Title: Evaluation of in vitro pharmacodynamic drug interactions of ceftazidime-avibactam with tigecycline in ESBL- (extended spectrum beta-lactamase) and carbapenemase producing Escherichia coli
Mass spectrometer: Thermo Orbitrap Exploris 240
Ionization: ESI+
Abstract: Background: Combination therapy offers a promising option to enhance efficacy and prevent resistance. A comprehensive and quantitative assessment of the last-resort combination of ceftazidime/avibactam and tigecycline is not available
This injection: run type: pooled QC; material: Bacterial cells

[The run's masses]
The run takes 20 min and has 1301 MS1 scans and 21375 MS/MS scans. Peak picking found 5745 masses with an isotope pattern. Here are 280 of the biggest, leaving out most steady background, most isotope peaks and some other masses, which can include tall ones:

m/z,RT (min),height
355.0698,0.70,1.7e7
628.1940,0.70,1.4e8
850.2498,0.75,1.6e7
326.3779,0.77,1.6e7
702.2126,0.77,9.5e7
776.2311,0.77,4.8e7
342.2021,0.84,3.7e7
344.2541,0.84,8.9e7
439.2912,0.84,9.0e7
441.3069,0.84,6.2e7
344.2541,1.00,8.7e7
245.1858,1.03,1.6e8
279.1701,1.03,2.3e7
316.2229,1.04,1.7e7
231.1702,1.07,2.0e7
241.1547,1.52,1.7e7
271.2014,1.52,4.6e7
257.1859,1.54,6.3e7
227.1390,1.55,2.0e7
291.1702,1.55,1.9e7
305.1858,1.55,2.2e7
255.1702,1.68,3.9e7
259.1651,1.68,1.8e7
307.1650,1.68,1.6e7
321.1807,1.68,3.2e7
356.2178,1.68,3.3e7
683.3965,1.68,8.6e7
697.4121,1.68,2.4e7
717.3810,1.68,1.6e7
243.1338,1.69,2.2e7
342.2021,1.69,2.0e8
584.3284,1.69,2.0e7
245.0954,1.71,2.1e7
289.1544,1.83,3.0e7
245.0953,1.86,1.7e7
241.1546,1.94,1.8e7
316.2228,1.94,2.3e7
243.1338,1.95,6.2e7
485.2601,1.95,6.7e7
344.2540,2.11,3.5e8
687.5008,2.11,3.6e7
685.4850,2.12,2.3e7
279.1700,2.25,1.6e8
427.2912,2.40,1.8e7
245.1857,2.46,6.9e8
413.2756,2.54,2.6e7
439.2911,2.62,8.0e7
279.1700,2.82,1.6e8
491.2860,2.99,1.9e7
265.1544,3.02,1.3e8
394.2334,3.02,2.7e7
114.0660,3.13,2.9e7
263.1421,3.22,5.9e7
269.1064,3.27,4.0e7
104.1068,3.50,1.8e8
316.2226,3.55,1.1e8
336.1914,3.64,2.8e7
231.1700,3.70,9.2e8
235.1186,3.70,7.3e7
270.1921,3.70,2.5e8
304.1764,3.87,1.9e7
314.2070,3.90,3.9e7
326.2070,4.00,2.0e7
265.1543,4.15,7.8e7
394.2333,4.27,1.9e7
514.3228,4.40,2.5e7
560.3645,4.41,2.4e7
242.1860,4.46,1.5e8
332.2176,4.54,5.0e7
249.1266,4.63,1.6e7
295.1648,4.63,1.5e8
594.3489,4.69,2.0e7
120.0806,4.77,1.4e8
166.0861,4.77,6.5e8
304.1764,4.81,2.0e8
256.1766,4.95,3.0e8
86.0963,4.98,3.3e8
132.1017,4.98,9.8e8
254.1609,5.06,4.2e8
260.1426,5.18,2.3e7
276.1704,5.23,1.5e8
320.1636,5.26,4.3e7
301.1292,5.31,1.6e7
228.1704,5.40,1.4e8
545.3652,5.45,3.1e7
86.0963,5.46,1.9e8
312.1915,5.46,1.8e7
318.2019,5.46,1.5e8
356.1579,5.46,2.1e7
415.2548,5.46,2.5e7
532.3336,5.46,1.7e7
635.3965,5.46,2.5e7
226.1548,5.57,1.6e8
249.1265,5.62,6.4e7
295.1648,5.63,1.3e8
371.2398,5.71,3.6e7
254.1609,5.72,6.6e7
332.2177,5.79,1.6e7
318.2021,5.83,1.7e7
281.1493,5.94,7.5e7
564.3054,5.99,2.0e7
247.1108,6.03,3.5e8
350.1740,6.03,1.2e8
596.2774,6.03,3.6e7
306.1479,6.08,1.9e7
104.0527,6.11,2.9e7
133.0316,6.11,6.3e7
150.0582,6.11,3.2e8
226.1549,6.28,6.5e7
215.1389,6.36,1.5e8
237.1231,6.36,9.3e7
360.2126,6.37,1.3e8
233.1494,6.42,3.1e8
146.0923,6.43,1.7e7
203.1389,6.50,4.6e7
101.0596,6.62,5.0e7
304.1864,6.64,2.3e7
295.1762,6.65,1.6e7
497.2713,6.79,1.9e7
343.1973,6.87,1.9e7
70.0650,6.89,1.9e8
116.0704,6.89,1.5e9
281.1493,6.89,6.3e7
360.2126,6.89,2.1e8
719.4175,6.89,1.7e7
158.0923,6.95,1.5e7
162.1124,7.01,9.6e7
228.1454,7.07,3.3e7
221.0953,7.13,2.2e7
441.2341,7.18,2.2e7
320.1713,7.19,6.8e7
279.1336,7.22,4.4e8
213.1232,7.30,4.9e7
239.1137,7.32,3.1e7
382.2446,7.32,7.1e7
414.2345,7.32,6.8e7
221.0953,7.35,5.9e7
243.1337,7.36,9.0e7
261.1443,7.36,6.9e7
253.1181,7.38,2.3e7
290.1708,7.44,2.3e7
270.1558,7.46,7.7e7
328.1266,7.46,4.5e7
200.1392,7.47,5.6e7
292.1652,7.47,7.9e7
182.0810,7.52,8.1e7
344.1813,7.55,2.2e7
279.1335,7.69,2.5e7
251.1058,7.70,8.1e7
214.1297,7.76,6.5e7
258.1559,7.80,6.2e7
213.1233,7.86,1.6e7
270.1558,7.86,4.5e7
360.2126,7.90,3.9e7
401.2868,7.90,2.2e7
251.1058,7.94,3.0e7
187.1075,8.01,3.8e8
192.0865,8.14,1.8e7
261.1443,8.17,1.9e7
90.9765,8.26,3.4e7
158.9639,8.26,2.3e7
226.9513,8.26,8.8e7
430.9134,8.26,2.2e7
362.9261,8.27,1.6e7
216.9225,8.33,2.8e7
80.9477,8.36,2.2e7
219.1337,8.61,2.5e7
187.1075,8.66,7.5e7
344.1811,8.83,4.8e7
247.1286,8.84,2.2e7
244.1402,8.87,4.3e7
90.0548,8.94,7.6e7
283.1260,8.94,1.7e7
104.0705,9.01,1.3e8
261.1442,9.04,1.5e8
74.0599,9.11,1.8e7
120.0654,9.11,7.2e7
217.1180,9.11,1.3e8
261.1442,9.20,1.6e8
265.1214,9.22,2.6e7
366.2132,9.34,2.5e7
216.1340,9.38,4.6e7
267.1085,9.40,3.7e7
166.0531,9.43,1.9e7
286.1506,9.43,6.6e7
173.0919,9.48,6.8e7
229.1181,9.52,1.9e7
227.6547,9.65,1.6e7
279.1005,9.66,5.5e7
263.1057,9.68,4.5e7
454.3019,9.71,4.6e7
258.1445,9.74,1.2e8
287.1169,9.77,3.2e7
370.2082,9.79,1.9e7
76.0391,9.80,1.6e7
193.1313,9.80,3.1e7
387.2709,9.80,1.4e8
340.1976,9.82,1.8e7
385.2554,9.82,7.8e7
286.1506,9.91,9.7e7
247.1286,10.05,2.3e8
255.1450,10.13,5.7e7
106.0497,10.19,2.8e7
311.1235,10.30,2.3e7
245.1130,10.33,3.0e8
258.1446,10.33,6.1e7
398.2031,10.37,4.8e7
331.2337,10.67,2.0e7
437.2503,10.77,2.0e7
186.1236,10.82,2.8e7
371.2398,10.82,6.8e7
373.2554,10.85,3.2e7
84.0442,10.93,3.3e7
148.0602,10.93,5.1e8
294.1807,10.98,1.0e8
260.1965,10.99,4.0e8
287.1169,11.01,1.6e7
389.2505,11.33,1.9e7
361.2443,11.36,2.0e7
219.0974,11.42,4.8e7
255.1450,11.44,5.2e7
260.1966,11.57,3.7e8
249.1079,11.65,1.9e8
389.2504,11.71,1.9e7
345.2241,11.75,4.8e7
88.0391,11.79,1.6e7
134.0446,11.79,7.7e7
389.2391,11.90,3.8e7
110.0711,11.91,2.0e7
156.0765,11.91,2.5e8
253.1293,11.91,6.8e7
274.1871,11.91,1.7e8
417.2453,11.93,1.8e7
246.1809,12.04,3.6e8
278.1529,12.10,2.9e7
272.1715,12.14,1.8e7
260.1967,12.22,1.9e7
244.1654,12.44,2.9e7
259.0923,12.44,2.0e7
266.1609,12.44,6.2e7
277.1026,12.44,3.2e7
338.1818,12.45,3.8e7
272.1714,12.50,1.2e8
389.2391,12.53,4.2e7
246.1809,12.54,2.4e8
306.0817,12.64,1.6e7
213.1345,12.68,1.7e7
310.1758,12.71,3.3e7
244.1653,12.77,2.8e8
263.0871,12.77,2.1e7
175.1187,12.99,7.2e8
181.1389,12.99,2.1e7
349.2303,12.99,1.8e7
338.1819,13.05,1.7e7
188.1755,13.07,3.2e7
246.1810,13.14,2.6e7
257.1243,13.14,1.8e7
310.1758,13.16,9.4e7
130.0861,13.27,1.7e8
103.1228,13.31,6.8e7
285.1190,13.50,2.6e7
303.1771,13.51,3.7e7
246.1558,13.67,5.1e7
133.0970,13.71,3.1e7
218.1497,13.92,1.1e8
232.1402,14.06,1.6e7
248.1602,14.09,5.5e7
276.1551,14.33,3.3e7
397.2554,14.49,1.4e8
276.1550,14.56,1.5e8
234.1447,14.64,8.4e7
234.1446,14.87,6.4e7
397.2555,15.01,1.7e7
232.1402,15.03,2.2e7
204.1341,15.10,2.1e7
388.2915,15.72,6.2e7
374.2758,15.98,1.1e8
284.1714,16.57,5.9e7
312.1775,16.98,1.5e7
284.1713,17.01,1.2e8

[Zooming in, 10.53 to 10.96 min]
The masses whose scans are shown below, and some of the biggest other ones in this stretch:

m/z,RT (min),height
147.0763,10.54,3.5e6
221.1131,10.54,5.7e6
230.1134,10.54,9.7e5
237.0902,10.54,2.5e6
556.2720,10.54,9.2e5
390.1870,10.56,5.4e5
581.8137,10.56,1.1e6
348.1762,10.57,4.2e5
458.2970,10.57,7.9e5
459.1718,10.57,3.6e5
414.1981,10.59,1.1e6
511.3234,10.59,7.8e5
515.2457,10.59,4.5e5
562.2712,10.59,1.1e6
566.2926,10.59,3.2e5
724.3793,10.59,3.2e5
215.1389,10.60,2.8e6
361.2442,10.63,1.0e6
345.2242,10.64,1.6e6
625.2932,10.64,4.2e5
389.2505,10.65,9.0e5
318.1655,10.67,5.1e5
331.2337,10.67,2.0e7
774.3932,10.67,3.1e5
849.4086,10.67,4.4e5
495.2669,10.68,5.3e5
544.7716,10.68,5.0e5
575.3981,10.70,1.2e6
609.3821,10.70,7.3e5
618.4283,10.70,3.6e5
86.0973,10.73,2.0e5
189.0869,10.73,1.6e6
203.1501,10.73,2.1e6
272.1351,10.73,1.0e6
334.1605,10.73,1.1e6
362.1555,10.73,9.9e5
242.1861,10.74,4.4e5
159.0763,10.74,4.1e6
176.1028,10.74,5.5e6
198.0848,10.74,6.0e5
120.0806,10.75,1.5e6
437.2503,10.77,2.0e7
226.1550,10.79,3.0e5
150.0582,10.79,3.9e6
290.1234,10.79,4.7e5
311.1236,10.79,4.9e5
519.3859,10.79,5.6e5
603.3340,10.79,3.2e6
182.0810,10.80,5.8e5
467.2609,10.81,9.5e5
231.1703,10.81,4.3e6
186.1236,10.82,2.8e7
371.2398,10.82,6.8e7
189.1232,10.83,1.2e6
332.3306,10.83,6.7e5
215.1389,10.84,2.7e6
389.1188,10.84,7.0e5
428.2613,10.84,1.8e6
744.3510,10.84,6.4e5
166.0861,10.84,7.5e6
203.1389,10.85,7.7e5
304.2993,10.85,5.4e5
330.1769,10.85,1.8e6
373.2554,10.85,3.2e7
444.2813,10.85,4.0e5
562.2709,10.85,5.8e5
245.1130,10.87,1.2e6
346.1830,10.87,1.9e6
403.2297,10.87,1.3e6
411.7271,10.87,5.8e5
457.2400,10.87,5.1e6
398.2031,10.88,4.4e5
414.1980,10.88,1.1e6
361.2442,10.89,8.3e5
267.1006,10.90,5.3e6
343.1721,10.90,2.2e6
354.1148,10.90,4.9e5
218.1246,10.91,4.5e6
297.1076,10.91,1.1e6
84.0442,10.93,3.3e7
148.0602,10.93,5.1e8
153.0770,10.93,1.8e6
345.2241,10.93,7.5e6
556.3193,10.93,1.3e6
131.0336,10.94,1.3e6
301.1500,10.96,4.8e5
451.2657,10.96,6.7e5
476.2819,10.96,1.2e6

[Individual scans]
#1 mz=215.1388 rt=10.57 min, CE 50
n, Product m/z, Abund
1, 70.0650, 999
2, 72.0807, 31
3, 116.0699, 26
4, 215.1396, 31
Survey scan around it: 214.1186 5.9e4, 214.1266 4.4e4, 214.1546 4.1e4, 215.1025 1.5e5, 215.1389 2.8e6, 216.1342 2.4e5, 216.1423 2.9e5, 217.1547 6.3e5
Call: Putatively H-Pro-Val-OH (C10H18N2O3, [M+H]+): N1CCCC1C(=O)NC(C(=O)O)C(C)C Isomers are not excluded.
Peaks:
- 70.0650 C4H8N+ pyrrolinium (proline/pyrrolidine immonium)
- 72.0807 C4H10N+ valine immonium
- 116.0699 C5H10NO2+ from *NC(C(=O)O)C(C)C
- 215.1396 C10H19N2O3+ (precursor)

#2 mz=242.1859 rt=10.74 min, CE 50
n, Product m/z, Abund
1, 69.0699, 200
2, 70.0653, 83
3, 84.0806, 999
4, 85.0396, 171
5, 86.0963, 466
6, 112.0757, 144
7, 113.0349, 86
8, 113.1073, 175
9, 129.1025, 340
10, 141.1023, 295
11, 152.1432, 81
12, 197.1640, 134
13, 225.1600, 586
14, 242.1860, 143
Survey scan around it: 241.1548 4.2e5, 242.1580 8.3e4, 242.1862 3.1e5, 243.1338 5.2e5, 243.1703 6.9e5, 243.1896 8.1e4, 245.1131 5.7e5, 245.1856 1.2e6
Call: C12H24N3O2+; most likely C12H23N3O2 as [M+H]+. No structure assigned. Estimated probability 0.75.
Structure candidates for C12H23N3O2 [M+H]+, most likely first:
- 3-(4-aminobutyl)-6-(2-methylpropyl)piperazine-2,5-dione, CC(C)CC1NC(=O)C(CCCCN)NC1=O, p=0.24
- 3-(4-aminobutyl)-6-[(2S)-butan-2-yl]piperazine-2,5-dione, CCC(C)C1NC(=O)C(CCCCN)NC1=O (in silico), p=0.04
- something else, p=0.72
Peaks:
- 69.0699 C5H9+ (loss of C7H15N3O2)
- 70.0653 C4H8N+ (loss of C8H16N2O2)
- 84.0806 C5H10N+ (loss of C7H14N2O2)
- 85.0396 C3H5N2O+ (loss of C9H19NO)
- 86.0963 C5H12N+ (loss of C7H12N2O2)
- 112.0757 C6H10NO+ (loss of C6H14N2O)
- 113.0349 C4H5N2O2+ (loss of C8H19N)
- 113.1073 C6H13N2+ (loss of C6H11NO2)
- 129.1025 C6H13N2O+ (loss of C6H11NO)
- 141.1023 C7H13N2O+ (loss of C5H11NO)
- 152.1432 C10H18N+ (loss of C2H6N2O2)
- 197.1640 C11H21N2O+ (loss of CH3NO)
- 225.1600 C12H21N2O2+ (loss of NH3)
- 242.1860 C12H24N3O2+ (precursor)

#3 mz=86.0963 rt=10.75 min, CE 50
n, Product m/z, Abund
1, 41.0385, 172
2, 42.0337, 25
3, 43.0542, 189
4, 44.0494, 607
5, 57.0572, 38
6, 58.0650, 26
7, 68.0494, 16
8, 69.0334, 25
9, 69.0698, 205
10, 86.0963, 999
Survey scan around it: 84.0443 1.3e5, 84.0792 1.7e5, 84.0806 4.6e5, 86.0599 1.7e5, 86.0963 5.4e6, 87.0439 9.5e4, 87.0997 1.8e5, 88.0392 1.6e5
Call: The ion is C5H12N+. Estimated probability 1.00.
Peaks:
- 41.0385 C3H5+ (loss of C2H7N)
- 42.0337 C2H4N+ (loss of C3H8)
- 43.0542 C3H7+ (loss of C2H5N)
- 44.0494 C2H6N+ (loss of C3H6)
- 58.0650 C3H8N+ (loss of C2H4)
- 69.0698 C5H9+ (loss of NH3)
- 86.0963 C5H12N+ (precursor)

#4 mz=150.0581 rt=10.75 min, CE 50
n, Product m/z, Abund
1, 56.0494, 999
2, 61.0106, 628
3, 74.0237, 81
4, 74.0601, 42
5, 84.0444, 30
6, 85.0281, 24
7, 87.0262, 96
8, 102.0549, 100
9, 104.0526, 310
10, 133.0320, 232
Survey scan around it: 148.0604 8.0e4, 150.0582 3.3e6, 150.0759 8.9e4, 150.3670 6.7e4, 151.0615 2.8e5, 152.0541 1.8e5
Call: C5H11NO2S, seen as [M+H]+. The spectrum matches Methionine, O=C(O)C(N)CCSC (MSI level 2).
Peaks:
- 56.0494 C3H6N+ (loss of C2H6O2S)
- 61.0106 C2H5S+ (loss of C3H7NO2)
- 74.0237 C2H4NO2+ (loss of C3H8S)
- 74.0601 C3H8NO+ (loss of C2H4OS)
- 84.0444 C4H6NO+
- 85.0281 C4H5O2+
- 87.0262 C4H7S+ (loss of CH5NO2)
- 102.0549 C4H8NO2+ (loss of CH4S)
- 104.0526 C4H10NS+ (loss of CH2O2)
- 133.0320 C5H9O2S+ (loss of NH3)

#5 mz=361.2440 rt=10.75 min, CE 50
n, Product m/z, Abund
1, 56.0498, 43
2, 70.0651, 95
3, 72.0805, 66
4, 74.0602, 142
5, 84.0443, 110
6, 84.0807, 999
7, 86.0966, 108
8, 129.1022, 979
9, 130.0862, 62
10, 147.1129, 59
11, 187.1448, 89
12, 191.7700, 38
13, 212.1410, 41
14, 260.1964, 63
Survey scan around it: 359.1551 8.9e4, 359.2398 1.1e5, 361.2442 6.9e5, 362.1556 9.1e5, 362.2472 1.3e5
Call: C16H33N4O5+; most likely C16H32N4O5 as [M+H]+. No structure assigned. Estimated probability 1.00.
Structure candidates for C16H32N4O5 [M+H]+, most likely first:
- Thr-Lys-Leu, CC(C)CC(NC(=O)C(CCCCN)NC(=O)C(N)C(C)O)C(=O)O, p=0.27
- Thr-Lys-Ile, CCC(C)C(NC(=O)C(CCCCN)NC(=O)C(N)C(C)O)C(=O)O, p=0.05
- something else, p=0.68
Peaks:
- 56.0498 C3H6N+
- 70.0651 C4H8N+
- 72.0805 C4H10N+
- 74.0602 C3H8NO+
- 84.0443 C4H6NO+
- 84.0807 C5H10N+
- 86.0966 C5H12N+
- 129.1022 C6H13N2O+
- 130.0862 C6H12NO2+
- 147.1129 C6H15N2O2+
- 187.1448 C9H19N2O2+ (loss of C7H14N2O3)
- 260.1964 C12H26N3O3+ (loss of C4H7NO2)

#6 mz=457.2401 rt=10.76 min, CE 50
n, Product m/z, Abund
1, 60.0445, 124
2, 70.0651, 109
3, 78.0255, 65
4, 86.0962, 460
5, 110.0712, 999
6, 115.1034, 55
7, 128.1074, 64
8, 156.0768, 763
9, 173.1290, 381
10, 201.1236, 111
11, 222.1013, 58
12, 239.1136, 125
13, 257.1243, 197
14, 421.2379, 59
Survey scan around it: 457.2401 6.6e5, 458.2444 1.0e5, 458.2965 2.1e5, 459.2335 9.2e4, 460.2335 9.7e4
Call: C19H33N6O7+; most likely C19H32N6O7 as [M+H]+. No structure assigned. Estimated probability 0.99.
Structure candidates for C19H32N6O7 [M+H]+, most likely first:
- CC(C)CC(NC(=O)C(N)CO)C(=O)NC(C(=O)NC(Cc1cnc[nH]1)C(=O)O)C(C)O (in silico), p=0.07
- CCC(C)C(NC(=O)C(N)CO)C(=O)NC(C(=O)NC(Cc1cnc[nH]1)C(=O)O)C(C)O (in silico), p=0.06
- something else, p=0.87
Peaks:
- 60.0445 C2H6NO+
- 70.0651 C4H8N+
- 86.0962 C5H12N+
- 110.0712 C5H8N3+
- 128.1074 C7H14NO+
- 156.0768 C6H10N3O2+
- 173.1290 C8H17N2O2+
- 201.1236 C9H17N2O3+
- 239.1136 C10H15N4O3+
- 257.1243 C10H17N4O4+

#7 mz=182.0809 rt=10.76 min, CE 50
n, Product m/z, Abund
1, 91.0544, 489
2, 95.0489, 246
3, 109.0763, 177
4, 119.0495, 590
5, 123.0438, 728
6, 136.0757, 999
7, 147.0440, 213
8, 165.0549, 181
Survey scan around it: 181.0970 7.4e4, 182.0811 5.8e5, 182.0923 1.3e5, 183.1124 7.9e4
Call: Neutral formula C9H11NO3 ([M+H]+); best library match Tyrosine, SMILES NC(Cc1ccc(O)cc1)C(=O)O. Regioisomers cannot be ruled out by MS2.
Peaks:
- 91.0544 C7H7+ (loss of C2H5NO3)
- 95.0489 C6H7O+ (loss of C3H5NO2)
- 119.0495 C8H7O+ (loss of CH5NO2)
- 123.0438 C7H7O2+ (loss of C2H5NO)
- 136.0757 C8H10NO+ (loss of CH2O2)
- 147.0440 C9H7O2+ (loss of H2O + NH3)
- 165.0549 C9H9O3+ (loss of NH3)

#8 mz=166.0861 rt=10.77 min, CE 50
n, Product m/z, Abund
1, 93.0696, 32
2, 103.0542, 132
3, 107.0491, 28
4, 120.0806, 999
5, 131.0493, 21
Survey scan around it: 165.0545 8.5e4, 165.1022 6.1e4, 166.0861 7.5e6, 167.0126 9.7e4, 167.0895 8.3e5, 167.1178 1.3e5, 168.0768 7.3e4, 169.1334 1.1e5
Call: Level 2: Phenylalanine | C9H11NO2 | [M+H]+ | c1cccc(CC(N)C(=O)O)c1.
Peaks:
- 93.0696 C7H9+ (loss of C2H3NO2)
- 103.0542 C8H7+ (loss of CH5NO2)
- 107.0491 C7H7O+ (loss of C2H5NO)
- 120.0806 C8H10N+ (loss of CH2O2)
- 131.0493 C9H7O+ (loss of H2O + NH3)

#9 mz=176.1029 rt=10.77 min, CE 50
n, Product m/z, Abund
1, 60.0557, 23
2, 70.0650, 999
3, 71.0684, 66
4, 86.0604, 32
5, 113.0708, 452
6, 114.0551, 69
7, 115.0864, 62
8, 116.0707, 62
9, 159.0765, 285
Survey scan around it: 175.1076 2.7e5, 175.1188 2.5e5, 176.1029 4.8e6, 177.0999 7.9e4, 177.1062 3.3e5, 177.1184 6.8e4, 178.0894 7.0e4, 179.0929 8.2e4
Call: Neutral formula C6H13N3O3 ([M+H]+); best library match Citrulline, SMILES N=C(O)NCCCC(N)C(=O)O.
Peaks:
- 70.0650 C4H8N+ (loss of C2H6N2O3)
- 86.0604 C4H8NO+ (loss of C2H6N2O2)
- 113.0708 C5H9N2O+ (loss of CH5NO2)
- 114.0551 C5H8NO2+ (loss of CH6N2O)
- 115.0864 C5H11N2O+ (loss of CH3NO2)
- 116.0707 C5H10NO2+ from *CCCC(N)C(=O)O
- 159.0765 C6H11N2O3+ (loss of NH3)

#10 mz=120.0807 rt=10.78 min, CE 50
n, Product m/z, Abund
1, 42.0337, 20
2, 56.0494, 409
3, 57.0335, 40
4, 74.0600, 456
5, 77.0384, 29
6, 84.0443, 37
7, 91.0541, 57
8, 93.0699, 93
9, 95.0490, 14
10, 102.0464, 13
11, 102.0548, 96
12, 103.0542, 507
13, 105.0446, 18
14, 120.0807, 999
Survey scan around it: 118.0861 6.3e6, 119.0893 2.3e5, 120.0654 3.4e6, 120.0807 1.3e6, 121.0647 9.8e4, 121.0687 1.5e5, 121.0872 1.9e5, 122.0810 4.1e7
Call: The ion is C8H10N+. Possibly formed in the source. Estimated probability 1.00.
Peaks:
- 56.0494 C3H6N+ (loss of C5H4)
- 77.0384 C6H5+ (loss of C2H5N)
- 91.0541 C7H7+ (loss of CH3N)
- 93.0699 C7H9+ (loss of HCN)
- 103.0542 C8H7+ (loss of NH3)
- 120.0807 C8H10N+ (precursor)

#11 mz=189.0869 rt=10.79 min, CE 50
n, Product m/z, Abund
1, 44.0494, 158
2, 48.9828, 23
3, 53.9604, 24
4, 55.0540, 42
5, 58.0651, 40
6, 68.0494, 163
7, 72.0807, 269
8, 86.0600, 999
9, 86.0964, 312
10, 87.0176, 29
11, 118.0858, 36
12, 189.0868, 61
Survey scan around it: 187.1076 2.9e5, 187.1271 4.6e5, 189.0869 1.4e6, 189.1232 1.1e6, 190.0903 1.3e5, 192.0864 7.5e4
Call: The ion is C7H13N2O4+. Estimated probability 1.00. Likely class: Carboxylic acids and derivatives.
Peaks:
- 44.0494 C2H6N+ (loss of C5H7NO4)
- 55.0540 C4H7+ (loss of C3H6N2O4)
- 58.0651 C3H8N+ (loss of C4H5NO4)
- 68.0494 C4H6N+ (loss of C3H7NO4)
- 72.0807 C4H10N+ (loss of C3H3NO4)
- 86.0600 C4H8NO+ (loss of C3H5NO3)
- 86.0964 C5H12N+ (loss of C2HNO4)
- 189.0868 C7H13N2O4+ (precursor)

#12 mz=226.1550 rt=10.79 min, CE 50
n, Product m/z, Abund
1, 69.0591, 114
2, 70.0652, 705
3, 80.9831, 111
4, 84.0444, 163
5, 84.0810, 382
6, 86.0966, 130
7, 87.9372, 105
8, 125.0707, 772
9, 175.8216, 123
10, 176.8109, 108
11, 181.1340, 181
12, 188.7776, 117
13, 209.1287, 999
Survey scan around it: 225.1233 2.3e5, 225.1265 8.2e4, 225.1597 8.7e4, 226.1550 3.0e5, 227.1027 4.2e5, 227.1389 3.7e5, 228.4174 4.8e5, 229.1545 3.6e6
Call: C11H20N3O2+; most likely C11H19N3O2 as [M+H]+. No structure assigned. Estimated probability 0.79.
Peaks:
- 70.0652 C4H8N+ (loss of C7H12N2O2)
- 84.0444 C4H6NO+ (loss of C7H14N2O)
- 84.0810 C5H10N+ (loss of C6H10N2O2)
- 86.0966 C5H12N+ (loss of C6H8N2O2)
- 125.0707 C6H9N2O+ (loss of C5H11NO)
- 181.1340 C10H17N2O+ (loss of CH3NO)
- 209.1287 C11H17N2O2+ (loss of NH3)

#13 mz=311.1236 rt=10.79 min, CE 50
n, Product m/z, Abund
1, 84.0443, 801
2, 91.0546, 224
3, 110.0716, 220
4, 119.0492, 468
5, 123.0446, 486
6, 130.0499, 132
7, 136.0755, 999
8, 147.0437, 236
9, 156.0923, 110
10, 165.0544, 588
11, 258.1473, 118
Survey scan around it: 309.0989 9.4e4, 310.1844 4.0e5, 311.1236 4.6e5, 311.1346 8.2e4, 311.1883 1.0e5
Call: C14H18N2O6, [M+H]+: Glutamyltyrosine or an isomer (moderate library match). NC(CCC(=O)NC(Cc1ccc(O)cc1)C(=O)O)C(=O)O The spectrum does not separate it from alpha-Glutamyl-Tyrosine (NC(CCC(=O)O)C(O)=NC(Cc1ccc(O)cc1)C(=O)O).
Peaks:
- 84.0443 C4H6NO+
- 91.0546 C7H7+
- 119.0492 C8H7O+ (loss of C6H12N2O5)
- 123.0446 C7H7O2+ (loss of C7H12N2O4)
- 130.0499 C5H8NO3+ (loss of C9H11NO3)
- 136.0755 C8H10NO+ (loss of C6H9NO5)
- 147.0437 C9H7O2+ (loss of C5H12N2O4)
- 165.0544 C9H9O3+ (loss of C5H10N2O3)

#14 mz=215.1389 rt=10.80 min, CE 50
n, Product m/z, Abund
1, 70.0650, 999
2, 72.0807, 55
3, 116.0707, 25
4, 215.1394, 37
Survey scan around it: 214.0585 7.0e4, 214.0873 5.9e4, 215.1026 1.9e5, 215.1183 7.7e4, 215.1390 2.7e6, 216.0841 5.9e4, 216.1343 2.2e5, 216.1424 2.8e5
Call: The ion is C10H19N2O3+. Possibly formed in the source. Estimated probability 1.00.
Peaks:
- 70.0650 C4H8N+ (loss of C6H11NO3)
- 72.0807 C4H10N+ (loss of C6H9NO3)
- 215.1394 C10H19N2O3+ (precursor)

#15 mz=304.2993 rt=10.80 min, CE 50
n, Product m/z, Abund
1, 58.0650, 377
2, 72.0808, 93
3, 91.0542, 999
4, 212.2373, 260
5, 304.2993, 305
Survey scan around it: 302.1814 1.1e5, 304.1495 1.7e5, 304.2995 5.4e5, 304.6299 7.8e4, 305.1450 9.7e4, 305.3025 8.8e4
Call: Benzododecinium, CCCCCCCCCCCC[N+](C)(C)Cc1ccccc1 or a close isomer (C21H38N, [M]+). Estimated probability 0.97.
Peaks:
- 58.0650 C3H8N+
- 72.0808 C4H10N+
- 91.0542 C7H7+
- 212.2373 C14H30N+ (loss of C7H8)
- 304.2993 C21H38N+ (precursor)

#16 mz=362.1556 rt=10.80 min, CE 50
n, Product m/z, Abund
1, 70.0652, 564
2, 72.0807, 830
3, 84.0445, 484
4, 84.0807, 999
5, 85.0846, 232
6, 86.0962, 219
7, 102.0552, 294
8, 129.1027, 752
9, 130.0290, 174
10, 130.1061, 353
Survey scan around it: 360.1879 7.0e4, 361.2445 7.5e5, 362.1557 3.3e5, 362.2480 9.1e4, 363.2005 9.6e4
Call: C14H24N3O8+; most likely C14H23N3O8 as [M+H]+. No structure assigned. Estimated probability 0.96.
Peaks:
- 70.0652 C4H8N+
- 72.0807 C4H10N+
- 84.0445 C4H6NO+
- 84.0807 C5H10N+
- 86.0962 C5H12N+
- 102.0552 C4H8NO2+
- 129.1027 C6H13N2O+

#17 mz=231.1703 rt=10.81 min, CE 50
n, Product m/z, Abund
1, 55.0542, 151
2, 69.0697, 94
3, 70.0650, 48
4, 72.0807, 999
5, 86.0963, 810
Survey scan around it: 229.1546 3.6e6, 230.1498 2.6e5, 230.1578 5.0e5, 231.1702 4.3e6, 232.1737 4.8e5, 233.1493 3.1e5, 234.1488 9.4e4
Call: [M+H]+ of ValylIsoleucine (C11H22N2O3); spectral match. CCC(C)C(NC(=O)C(N)C(C)C)C(=O)O Regioisomers cannot be ruled out by MS2.
Peaks:
- 55.0542 C4H7+ (loss of C7H16N2O3)
- 70.0650 C4H8N+ (loss of C7H15NO3)
- 72.0807 C4H10N+ (loss of C7H13NO3)
- 86.0963 C5H12N+ (loss of C6H11NO3)

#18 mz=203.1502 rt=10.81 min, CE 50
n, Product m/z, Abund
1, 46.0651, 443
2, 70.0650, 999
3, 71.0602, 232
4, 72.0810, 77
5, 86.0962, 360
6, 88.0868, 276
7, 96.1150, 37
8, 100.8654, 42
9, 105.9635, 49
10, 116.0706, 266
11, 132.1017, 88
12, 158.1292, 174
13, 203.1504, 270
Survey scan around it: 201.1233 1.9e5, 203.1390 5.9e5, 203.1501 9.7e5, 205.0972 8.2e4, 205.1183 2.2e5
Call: C8H19N4O2+; most likely C8H18N4O2 as [M+H]+. No structure assigned. Estimated probability 0.99.
Peaks:
- 46.0651 C2H8N+ (loss of C6H11N3O2)
- 70.0650 C4H8N+ (loss of C4H11N3O2)
- 71.0602 C3H7N2+ (loss of C5H12N2O2)
- 72.0810 C4H10N+ (loss of C4H9N3O2)
- 86.0962 C5H12N+ (loss of C3H7N3O2)
- 88.0868 C3H10N3+ (loss of C5H9NO2)
- 116.0706 C5H10NO2+ (loss of C3H9N3)
- 132.1017 C6H14NO2+ (loss of C2H5N3)
- 158.1292 C7H16N3O+ (loss of CH3NO)
- 203.1504 C8H19N4O2+ (precursor)

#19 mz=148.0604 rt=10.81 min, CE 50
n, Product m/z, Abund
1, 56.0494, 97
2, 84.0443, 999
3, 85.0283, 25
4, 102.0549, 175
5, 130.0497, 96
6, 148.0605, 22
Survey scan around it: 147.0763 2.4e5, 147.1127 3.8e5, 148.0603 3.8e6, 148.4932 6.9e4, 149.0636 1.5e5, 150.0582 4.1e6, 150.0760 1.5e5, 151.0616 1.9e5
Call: Level 2: glutamic acid | C5H9NO4 | [M+H]+ | NC(CCC(=O)O)C(=O)O.
Peaks:
- 56.0494 C3H6N+ (loss of C2H4O4)
- 84.0443 C4H6NO+ (loss of CH2O2 + H2O)
- 85.0283 C4H5O2+ (loss of CH5NO2)
- 102.0549 C4H8NO2+ (loss of CH2O2)
- 130.0497 C5H8NO3+ (loss of H2O)
- 148.0605 C5H10NO4+ (precursor)

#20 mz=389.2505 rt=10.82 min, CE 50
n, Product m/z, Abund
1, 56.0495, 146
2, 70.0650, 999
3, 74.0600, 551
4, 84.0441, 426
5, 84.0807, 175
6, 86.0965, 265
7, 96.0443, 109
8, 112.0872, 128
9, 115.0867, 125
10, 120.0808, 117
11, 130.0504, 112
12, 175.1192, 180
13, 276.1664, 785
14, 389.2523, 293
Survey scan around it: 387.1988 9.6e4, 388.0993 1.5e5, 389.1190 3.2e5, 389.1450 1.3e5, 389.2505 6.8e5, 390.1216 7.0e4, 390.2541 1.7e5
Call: C16H33N6O5+; most likely C16H32N6O5 as [M+H]+. No structure assigned. Estimated probability 0.97.
Peaks:
- 56.0495 C3H6N+
- 70.0650 C4H8N+
- 74.0600 C3H8NO+
- 84.0441 C4H6NO+
- 84.0807 C5H10N+
- 86.0965 C5H12N+
- 96.0443 C5H6NO+
- 112.0872 C5H10N3+
- 115.0867 C5H11N2O+
- 120.0808 C8H10N+
- 130.0504 C5H8NO3+
- 175.1192 C6H15N4O2+
- 276.1664 C10H22N5O4+ (loss of C6H11NO)
- 389.2523 C16H33N6O5+ (precursor)

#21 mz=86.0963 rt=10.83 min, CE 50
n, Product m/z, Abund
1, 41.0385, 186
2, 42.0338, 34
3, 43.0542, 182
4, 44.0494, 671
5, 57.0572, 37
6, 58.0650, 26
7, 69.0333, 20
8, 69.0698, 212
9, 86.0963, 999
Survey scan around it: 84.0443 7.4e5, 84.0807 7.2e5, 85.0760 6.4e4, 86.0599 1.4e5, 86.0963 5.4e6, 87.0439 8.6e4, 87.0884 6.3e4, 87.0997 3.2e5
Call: The ion is C5H12N+. Estimated probability 1.00.
Peaks:
- 41.0385 C3H5+ (loss of C2H7N)
- 42.0338 C2H4N+ (loss of C3H8)
- 43.0542 C3H7+ (loss of C2H5N)
- 44.0494 C2H6N+ (loss of C3H6)
- 69.0698 C5H9+ (loss of NH3)
- 86.0963 C5H12N+ (precursor)

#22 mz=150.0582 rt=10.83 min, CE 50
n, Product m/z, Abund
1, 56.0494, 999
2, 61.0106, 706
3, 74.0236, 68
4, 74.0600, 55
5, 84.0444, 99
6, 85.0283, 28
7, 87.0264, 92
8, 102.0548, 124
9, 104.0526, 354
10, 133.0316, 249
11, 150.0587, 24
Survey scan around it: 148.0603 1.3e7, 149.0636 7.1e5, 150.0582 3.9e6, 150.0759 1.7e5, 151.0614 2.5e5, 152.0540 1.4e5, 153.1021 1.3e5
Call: Level 2: Methionine | C5H11NO2S | [M+H]+ | CSCCC(N)C(=O)O.
Peaks:
- 56.0494 C3H6N+ (loss of C2H6O2S)
- 61.0106 C2H5S+ (loss of C3H7NO2)
- 74.0236 C2H4NO2+ (loss of C3H8S)
- 74.0600 C3H8NO+ (loss of C2H4OS)
- 84.0444 C4H6NO+
- 85.0283 C4H5O2+
- 87.0264 C4H7S+ (loss of CH5NO2)
- 102.0548 C4H8NO2+ (loss of CH4S)
- 104.0526 C4H10NS+ (loss of CH2O2)
- 133.0316 C5H9O2S+ (loss of NH3)
- 150.0587 C5H12NO2S+ (precursor)

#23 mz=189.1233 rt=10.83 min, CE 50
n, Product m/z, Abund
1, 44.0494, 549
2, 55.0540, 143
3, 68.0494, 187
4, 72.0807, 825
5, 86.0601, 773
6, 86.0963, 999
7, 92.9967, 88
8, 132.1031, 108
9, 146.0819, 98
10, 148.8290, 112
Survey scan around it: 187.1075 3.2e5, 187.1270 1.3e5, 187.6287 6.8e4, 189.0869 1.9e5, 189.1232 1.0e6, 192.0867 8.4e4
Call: The ion is C8H17N2O3+. Estimated probability 1.00. Likely class: Carboxylic acids and derivatives. Possibly formed in the source.
Peaks:
- 44.0494 C2H6N+ (loss of C6H11NO3)
- 55.0540 C4H7+ (loss of C4H10N2O3)
- 68.0494 C4H6N+ (loss of C4H11NO3)
- 72.0807 C4H10N+ (loss of C4H7NO3)
- 86.0601 C4H8NO+ (loss of C4H9NO2)
- 86.0963 C5H12N+ (loss of C3H5NO3)
- 146.0819 C6H12NO3+ (loss of C2H5N)

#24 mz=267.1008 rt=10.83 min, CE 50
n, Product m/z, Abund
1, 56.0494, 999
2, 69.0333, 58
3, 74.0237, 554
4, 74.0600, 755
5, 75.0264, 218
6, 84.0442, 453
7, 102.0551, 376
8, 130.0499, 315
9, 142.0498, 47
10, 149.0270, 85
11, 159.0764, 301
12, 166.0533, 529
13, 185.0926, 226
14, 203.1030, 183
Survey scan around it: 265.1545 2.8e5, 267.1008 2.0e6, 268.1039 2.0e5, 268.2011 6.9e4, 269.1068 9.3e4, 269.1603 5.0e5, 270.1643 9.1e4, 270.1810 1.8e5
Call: C9H19N2O5S+; most likely C9H18N2O5S as [M+H]+. No structure assigned. Estimated probability 1.00.
Structure candidates for C9H18N2O5S [M+H]+, most likely first:
- CC(O)C(N)C(=O)NC(CCS(C)=O)C(=O)O, p=0.31
- something else, p=0.69
Peaks:
- 56.0494 C3H6N+
- 69.0333 C4H5O+ (loss of C5H14N2O4S)
- 74.0237 C2H4NO2+ (loss of C7H15NO3S)
- 74.0600 C3H8NO+ (loss of C6H11NO4S)
- 84.0442 C4H6NO+ (loss of C5H13NO4S)
- 102.0551 C4H8NO2+ (loss of C5H11NO3S)
- 130.0499 C5H8NO3+ (loss of C4H11NO2S)
- 142.0498 C6H8NO3+
- 149.0270 C5H9O3S+ (loss of C4H10N2O2)
- 159.0764 C6H11N2O3+ (loss of C3H8O2S)
- 166.0533 C5H12NO3S+ (loss of C4H7NO2)
- 185.0926 C8H13N2O3+
- 203.1030 C8H15N2O4+ (loss of CH4OS)

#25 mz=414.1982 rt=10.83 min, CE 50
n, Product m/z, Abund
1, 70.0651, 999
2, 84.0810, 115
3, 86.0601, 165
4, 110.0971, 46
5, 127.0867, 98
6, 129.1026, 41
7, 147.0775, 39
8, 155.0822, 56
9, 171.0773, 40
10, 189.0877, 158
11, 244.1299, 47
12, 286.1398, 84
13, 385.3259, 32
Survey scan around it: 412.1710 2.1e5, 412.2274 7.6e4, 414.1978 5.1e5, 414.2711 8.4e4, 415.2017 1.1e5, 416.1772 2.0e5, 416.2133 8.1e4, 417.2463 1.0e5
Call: C17H28N5O7+; most likely C17H27N5O7 as [M+H]+. No structure assigned. Estimated probability 0.93.
Peaks:
- 70.0651 C4H8N+
- 84.0810 C5H10N+
- 86.0601 C4H8NO+
- 110.0971 C7H12N+
- 127.0867 C6H11N2O+
- 129.1026 C6H13N2O+
- 155.0822 C7H11N2O2+
- 189.0877 C7H13N2O4+
- 244.1299 C10H18N3O4+ (loss of C7H10N2O3)
- 286.1398 C12H20N3O5+ (loss of C5H8N2O2)

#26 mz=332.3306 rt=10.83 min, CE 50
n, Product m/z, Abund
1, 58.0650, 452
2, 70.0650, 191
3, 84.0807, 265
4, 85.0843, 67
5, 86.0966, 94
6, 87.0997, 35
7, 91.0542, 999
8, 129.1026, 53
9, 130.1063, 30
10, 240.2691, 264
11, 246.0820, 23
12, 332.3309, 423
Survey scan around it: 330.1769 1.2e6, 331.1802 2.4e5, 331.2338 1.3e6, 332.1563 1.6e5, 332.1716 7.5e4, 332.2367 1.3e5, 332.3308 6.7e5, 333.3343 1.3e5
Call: Benzyl-dimethyl-tetradecylammonium, CCCCCCCCCCCCCC[N+](C)(C)Cc1ccccc1 or a close isomer (C23H42N, [M]+). Estimated probability 0.96.
Peaks:
- 58.0650 C3H8N+
- 70.0650 C4H8N+
- 84.0807 C5H10N+
- 86.0966 C5H12N+
- 91.0542 C7H7+
- 240.2691 C16H34N+ (loss of C7H8)
- 332.3309 C23H42N+ (precursor)

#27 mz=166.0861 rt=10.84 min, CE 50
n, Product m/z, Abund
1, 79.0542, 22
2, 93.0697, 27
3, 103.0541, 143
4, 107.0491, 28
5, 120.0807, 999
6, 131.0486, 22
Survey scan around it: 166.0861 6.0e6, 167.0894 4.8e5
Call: Neutral formula C9H11NO2 ([M+H]+); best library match Phenylalanine, SMILES NC(Cc1ccccc1)C(=O)O.
Peaks:
- 79.0542 C6H7+ (loss of C3H5NO2)
- 93.0697 C7H9+ (loss of C2H3NO2)
- 103.0541 C8H7+ (loss of CH5NO2)
- 107.0491 C7H7O+ (loss of C2H5NO)
- 120.0807 C8H10N+ (loss of CH2O2)
- 131.0486 C9H7O+ (loss of H2O + NH3)

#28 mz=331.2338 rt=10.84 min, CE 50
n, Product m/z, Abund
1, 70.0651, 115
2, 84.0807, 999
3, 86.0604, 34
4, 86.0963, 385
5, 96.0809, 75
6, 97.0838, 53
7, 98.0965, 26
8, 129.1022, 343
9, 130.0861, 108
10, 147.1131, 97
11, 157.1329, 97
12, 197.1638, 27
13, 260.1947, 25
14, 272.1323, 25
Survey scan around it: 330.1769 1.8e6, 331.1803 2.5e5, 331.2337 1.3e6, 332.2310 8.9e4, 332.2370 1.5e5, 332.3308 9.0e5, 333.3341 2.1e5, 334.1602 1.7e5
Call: C15H31N4O4+; most likely C15H30N4O4 as [M+H]+. No structure assigned. Estimated probability 0.99. Likely class: Polypeptides.
Peaks:
- 70.0651 C4H8N+
- 84.0807 C5H10N+
- 86.0963 C5H12N+
- 96.0809 C6H10N+
- 129.1022 C6H13N2O+
- 130.0861 C6H12NO2+
- 147.1131 C6H15N2O2+ (loss of C9H16N2O2)
- 157.1329 C8H17N2O+ (loss of C7H14N2O3)

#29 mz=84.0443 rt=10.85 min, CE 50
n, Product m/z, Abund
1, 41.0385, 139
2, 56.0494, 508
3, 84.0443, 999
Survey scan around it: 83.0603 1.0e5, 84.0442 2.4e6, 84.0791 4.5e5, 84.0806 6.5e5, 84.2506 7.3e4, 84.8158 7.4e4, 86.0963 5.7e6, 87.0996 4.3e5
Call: Appears at about the same time as scan 19, whose fragments include this mass, so it may be a piece formed before the scan. Going by this scan only: The ion is C4H6NO+. Possibly formed in the source. Estimated probability 1.00.
Peaks:
- 41.0385 C3H5+ (loss of HNCO)
- 56.0494 C3H6N+ (loss of CO)
- 84.0443 C4H6NO+ (precursor)

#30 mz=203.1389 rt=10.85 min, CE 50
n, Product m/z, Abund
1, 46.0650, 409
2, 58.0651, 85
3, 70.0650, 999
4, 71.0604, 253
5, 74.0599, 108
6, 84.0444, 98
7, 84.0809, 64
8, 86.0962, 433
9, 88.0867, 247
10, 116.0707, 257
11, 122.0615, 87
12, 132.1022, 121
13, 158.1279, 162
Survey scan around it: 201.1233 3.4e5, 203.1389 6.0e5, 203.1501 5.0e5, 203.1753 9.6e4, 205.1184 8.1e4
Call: The ion is C9H19N2O3+. Estimated probability 1.00.
Peaks:
- 46.0650 C2H8N+ (loss of C7H11NO3)
- 58.0651 C3H8N+ (loss of C6H11NO3)
- 70.0650 C4H8N+ (loss of C5H11NO3)
- 71.0604 C3H7N2+ (loss of C6H12O3)
- 74.0599 C3H8NO+ (loss of C6H11NO2)
- 84.0444 C4H6NO+ (loss of C5H13NO2)
- 84.0809 C5H10N+ (loss of C4H9NO3)
- 86.0962 C5H12N+ (loss of C4H7NO3)
- 116.0707 C5H10NO2+ (loss of C4H9NO)
- 132.1022 C6H14NO2+ (loss of C3H5NO)

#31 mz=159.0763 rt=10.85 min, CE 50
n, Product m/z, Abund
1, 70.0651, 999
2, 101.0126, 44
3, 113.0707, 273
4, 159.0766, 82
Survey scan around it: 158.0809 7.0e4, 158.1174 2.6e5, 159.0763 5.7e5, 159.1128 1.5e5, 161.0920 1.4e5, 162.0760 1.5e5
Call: Comes out with scan 9, and the two masses fit one molecule, C6H13N3O3, as [M+H]+ there and [M+H-NH3]+ here. So this ion is probably C6H11N2O3+.
Peaks:
- 70.0651 C4H8N+ (loss of C2H3NO3)
- 113.0707 C5H9N2O+ (loss of CH2O2)
- 159.0766 C6H11N2O3+ (precursor)

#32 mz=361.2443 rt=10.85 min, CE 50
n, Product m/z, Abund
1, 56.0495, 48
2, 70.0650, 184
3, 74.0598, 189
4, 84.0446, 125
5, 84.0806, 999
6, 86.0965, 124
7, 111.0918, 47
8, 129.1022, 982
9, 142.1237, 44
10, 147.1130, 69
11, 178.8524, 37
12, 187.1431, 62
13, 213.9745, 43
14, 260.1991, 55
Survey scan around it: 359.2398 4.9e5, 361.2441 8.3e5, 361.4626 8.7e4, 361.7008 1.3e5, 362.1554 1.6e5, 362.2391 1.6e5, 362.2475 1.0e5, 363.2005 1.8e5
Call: C16H33N4O5+; most likely C16H32N4O5 as [M+H]+. No structure assigned. Estimated probability 0.99. Likely class: Polypeptides.
Structure candidates for C16H32N4O5 [M+H]+, most likely first:
- Thr-Lys-Leu, CC(C)CC(NC(=O)C(CCCCN)NC(=O)C(N)C(C)O)C(=O)O, p=0.27
- Thr-Lys-Ile, CCC(C)C(NC(=O)C(CCCCN)NC(=O)C(N)C(C)O)C(=O)O, p=0.05
- something else, p=0.68
Peaks:
- 56.0495 C3H6N+
- 70.0650 C4H8N+
- 74.0598 C3H8NO+
- 84.0446 C4H6NO+
- 84.0806 C5H10N+
- 86.0965 C5H12N+
- 111.0918 C6H11N2+
- 129.1022 C6H13N2O+
- 147.1130 C6H15N2O2+
- 187.1431 C9H19N2O2+ (loss of C7H14N2O3)

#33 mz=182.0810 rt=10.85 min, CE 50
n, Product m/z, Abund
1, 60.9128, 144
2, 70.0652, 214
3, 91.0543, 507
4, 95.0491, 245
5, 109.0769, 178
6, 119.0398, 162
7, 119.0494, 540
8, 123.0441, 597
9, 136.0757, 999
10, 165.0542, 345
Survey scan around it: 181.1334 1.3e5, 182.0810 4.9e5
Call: C9H11NO3, seen as [M+H]+. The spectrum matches Tyrosine, NC(Cc1ccc(O)cc1)C(=O)O (MSI level 2).
Peaks:
- 91.0543 C7H7+ (loss of C2H5NO3)
- 95.0491 C6H7O+ (loss of C3H5NO2)
- 119.0494 C8H7O+ (loss of CH5NO2)
- 123.0441 C7H7O2+ (loss of C2H5NO)
- 136.0757 C8H10NO+ (loss of CH2O2)
- 165.0542 C9H9O3+ (loss of NH3)

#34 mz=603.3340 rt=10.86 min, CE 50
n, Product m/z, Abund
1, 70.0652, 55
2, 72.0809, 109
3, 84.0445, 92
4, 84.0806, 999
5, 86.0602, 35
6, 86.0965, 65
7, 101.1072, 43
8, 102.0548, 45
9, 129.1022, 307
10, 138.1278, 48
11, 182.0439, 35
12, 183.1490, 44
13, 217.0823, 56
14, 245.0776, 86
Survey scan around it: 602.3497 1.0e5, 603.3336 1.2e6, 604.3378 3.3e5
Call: The ion is C26H47N6O10+. Estimated probability 0.99.
Peaks:
- 70.0652 C4H8N+
- 72.0809 C4H10N+
- 84.0445 C4H6NO+
- 84.0806 C5H10N+
- 86.0965 C5H12N+
- 101.1072 C5H13N2+
- 102.0548 C4H8NO2+
- 129.1022 C6H13N2O+
- 138.1278 C9H16N+
- 183.1490 C10H19N2O+

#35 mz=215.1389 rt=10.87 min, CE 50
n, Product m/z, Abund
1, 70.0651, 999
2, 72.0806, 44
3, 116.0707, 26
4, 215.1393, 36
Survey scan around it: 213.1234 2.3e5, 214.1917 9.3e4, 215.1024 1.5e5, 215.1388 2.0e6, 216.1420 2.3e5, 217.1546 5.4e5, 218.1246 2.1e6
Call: The ion is C10H19N2O3+. Possibly formed in the source. Estimated probability 1.00.
Peaks:
- 70.0651 C4H8N+ (loss of C6H11NO3)
- 72.0806 C4H10N+ (loss of C6H9NO3)
- 215.1393 C10H19N2O3+ (precursor)

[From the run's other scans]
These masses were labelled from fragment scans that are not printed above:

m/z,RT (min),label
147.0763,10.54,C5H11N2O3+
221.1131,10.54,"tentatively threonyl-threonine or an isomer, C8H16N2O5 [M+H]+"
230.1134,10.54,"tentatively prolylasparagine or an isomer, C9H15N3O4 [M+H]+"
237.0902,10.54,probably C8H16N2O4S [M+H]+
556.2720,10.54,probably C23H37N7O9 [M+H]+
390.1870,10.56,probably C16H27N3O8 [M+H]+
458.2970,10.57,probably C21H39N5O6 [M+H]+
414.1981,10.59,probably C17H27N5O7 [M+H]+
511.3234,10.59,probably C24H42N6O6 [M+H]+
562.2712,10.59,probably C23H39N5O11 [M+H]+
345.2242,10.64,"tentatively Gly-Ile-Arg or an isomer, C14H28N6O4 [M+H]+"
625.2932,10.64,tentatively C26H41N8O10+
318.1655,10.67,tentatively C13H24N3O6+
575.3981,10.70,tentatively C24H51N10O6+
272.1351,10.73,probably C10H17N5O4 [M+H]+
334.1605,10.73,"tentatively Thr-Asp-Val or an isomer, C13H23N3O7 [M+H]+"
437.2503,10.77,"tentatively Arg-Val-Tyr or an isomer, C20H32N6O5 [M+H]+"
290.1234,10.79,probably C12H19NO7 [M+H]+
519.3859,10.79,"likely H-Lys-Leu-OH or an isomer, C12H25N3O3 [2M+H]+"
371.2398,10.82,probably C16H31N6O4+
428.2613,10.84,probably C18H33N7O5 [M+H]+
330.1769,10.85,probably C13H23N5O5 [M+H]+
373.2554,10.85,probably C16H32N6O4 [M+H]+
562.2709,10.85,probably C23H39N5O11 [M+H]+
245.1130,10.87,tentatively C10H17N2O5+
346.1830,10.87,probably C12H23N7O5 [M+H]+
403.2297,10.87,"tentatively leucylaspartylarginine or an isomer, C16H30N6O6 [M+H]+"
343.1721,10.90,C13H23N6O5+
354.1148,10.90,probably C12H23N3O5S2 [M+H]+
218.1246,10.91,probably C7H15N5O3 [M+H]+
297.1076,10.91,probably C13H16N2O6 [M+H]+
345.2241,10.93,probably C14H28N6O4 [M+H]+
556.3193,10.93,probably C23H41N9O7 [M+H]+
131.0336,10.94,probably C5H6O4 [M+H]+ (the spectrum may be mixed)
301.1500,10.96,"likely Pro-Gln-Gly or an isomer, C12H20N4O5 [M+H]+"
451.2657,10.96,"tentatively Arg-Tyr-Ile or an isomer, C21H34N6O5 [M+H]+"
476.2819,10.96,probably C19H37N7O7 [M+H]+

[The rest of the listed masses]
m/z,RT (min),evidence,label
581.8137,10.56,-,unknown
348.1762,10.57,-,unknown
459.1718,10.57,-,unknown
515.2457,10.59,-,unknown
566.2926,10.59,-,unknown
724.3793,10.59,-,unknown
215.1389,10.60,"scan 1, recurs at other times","putatively H-Pro-Val-OH, C10H18N2O3 [M+H]+ (perhaps background, or a peak's tail)"
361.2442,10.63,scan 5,probably C16H32N4O5 [M+H]+
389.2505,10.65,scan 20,probably C16H32N6O5 [M+H]+
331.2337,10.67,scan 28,probably C15H30N4O4 [M+H]+
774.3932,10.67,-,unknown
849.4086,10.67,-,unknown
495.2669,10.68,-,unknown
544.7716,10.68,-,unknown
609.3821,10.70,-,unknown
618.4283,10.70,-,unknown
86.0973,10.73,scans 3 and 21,C5H12N+
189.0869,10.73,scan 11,C7H13N2O4+
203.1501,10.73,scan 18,probably C8H18N4O2 [M+H]+
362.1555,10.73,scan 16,probably C14H23N3O8 [M+H]+
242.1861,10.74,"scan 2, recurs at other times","probably C12H23N3O2 [M+H]+ (perhaps background, or a peak's tail)"
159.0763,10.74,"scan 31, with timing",probably [M+H-NH3]+ of the molecule that gives 176.1028 (putatively Citrulline)
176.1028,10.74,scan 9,"putatively Citrulline, C6H13N3O3 [M+H]+"
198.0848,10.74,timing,probably [M+Na]+ of the molecule that gives 176.1028 (putatively Citrulline)
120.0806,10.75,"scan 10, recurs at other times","C8H10N+ (perhaps background, or a peak's tail)"
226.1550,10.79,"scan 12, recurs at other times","probably C11H19N3O2 [M+H]+ (perhaps background, or a peak's tail)"
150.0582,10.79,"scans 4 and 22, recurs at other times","putatively Methionine, C5H11NO2S [M+H]+ (perhaps background, or a peak's tail)"
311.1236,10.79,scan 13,"tentatively Glutamyltyrosine or an isomer, C14H18N2O6 [M+H]+"
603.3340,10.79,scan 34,C26H47N6O10+
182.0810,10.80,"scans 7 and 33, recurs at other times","putatively Tyrosine, C9H11NO3 [M+H]+ (perhaps background, or a peak's tail)"
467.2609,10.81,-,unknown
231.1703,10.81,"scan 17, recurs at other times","putatively ValylIsoleucine or an isomer, C11H22N2O3 [M+H]+ (perhaps background, or a peak's tail)"
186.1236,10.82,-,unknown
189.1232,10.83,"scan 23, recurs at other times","C8H17N2O3+ (perhaps background, or a peak's tail)"
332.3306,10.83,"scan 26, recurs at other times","Benzyl-dimethyl-tetradecylammonium or an isomer, C23H42N [M]+, usually a lab contaminant (perhaps background, or a peak's tail)"
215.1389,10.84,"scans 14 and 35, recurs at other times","C10H19N2O3+ (perhaps background, or a peak's tail)"
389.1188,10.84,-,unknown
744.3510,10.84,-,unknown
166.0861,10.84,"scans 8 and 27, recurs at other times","putatively Phenylalanine, C9H11NO2 [M+H]+ (perhaps background, or a peak's tail)"
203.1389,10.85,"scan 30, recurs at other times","C9H19N2O3+ (perhaps background, or a peak's tail)"
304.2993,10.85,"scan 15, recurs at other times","Benzododecinium or an isomer, C21H38N [M]+, usually a lab contaminant (perhaps background, or a peak's tail)"
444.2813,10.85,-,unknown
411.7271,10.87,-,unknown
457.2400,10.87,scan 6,probably C19H32N6O7 [M+H]+
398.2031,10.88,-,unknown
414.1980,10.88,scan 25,probably C17H27N5O7 [M+H]+
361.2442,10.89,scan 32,probably C16H32N4O5 [M+H]+
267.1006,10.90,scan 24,probably C9H18N2O5S [M+H]+
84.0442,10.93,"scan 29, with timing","C4H6NO+, probably an in-source fragment of the molecule that gives 148.0602 (putatively glutamic acid)"
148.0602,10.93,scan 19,"putatively glutamic acid, C5H9NO4 [M+H]+"
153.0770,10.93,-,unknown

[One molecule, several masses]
- At 10.74 min, 3 masses probably come from one molecule, putatively Citrulline (C6H13N3O3): 176.1028 [M+H]+, 198.0848 [M+Na]+ and 159.0763 [M+H-NH3]+.
- At 10.93 min, 2 masses probably come from one molecule, putatively glutamic acid (C5H9NO4): 148.0602 [M+H]+ and 84.0442 fragment.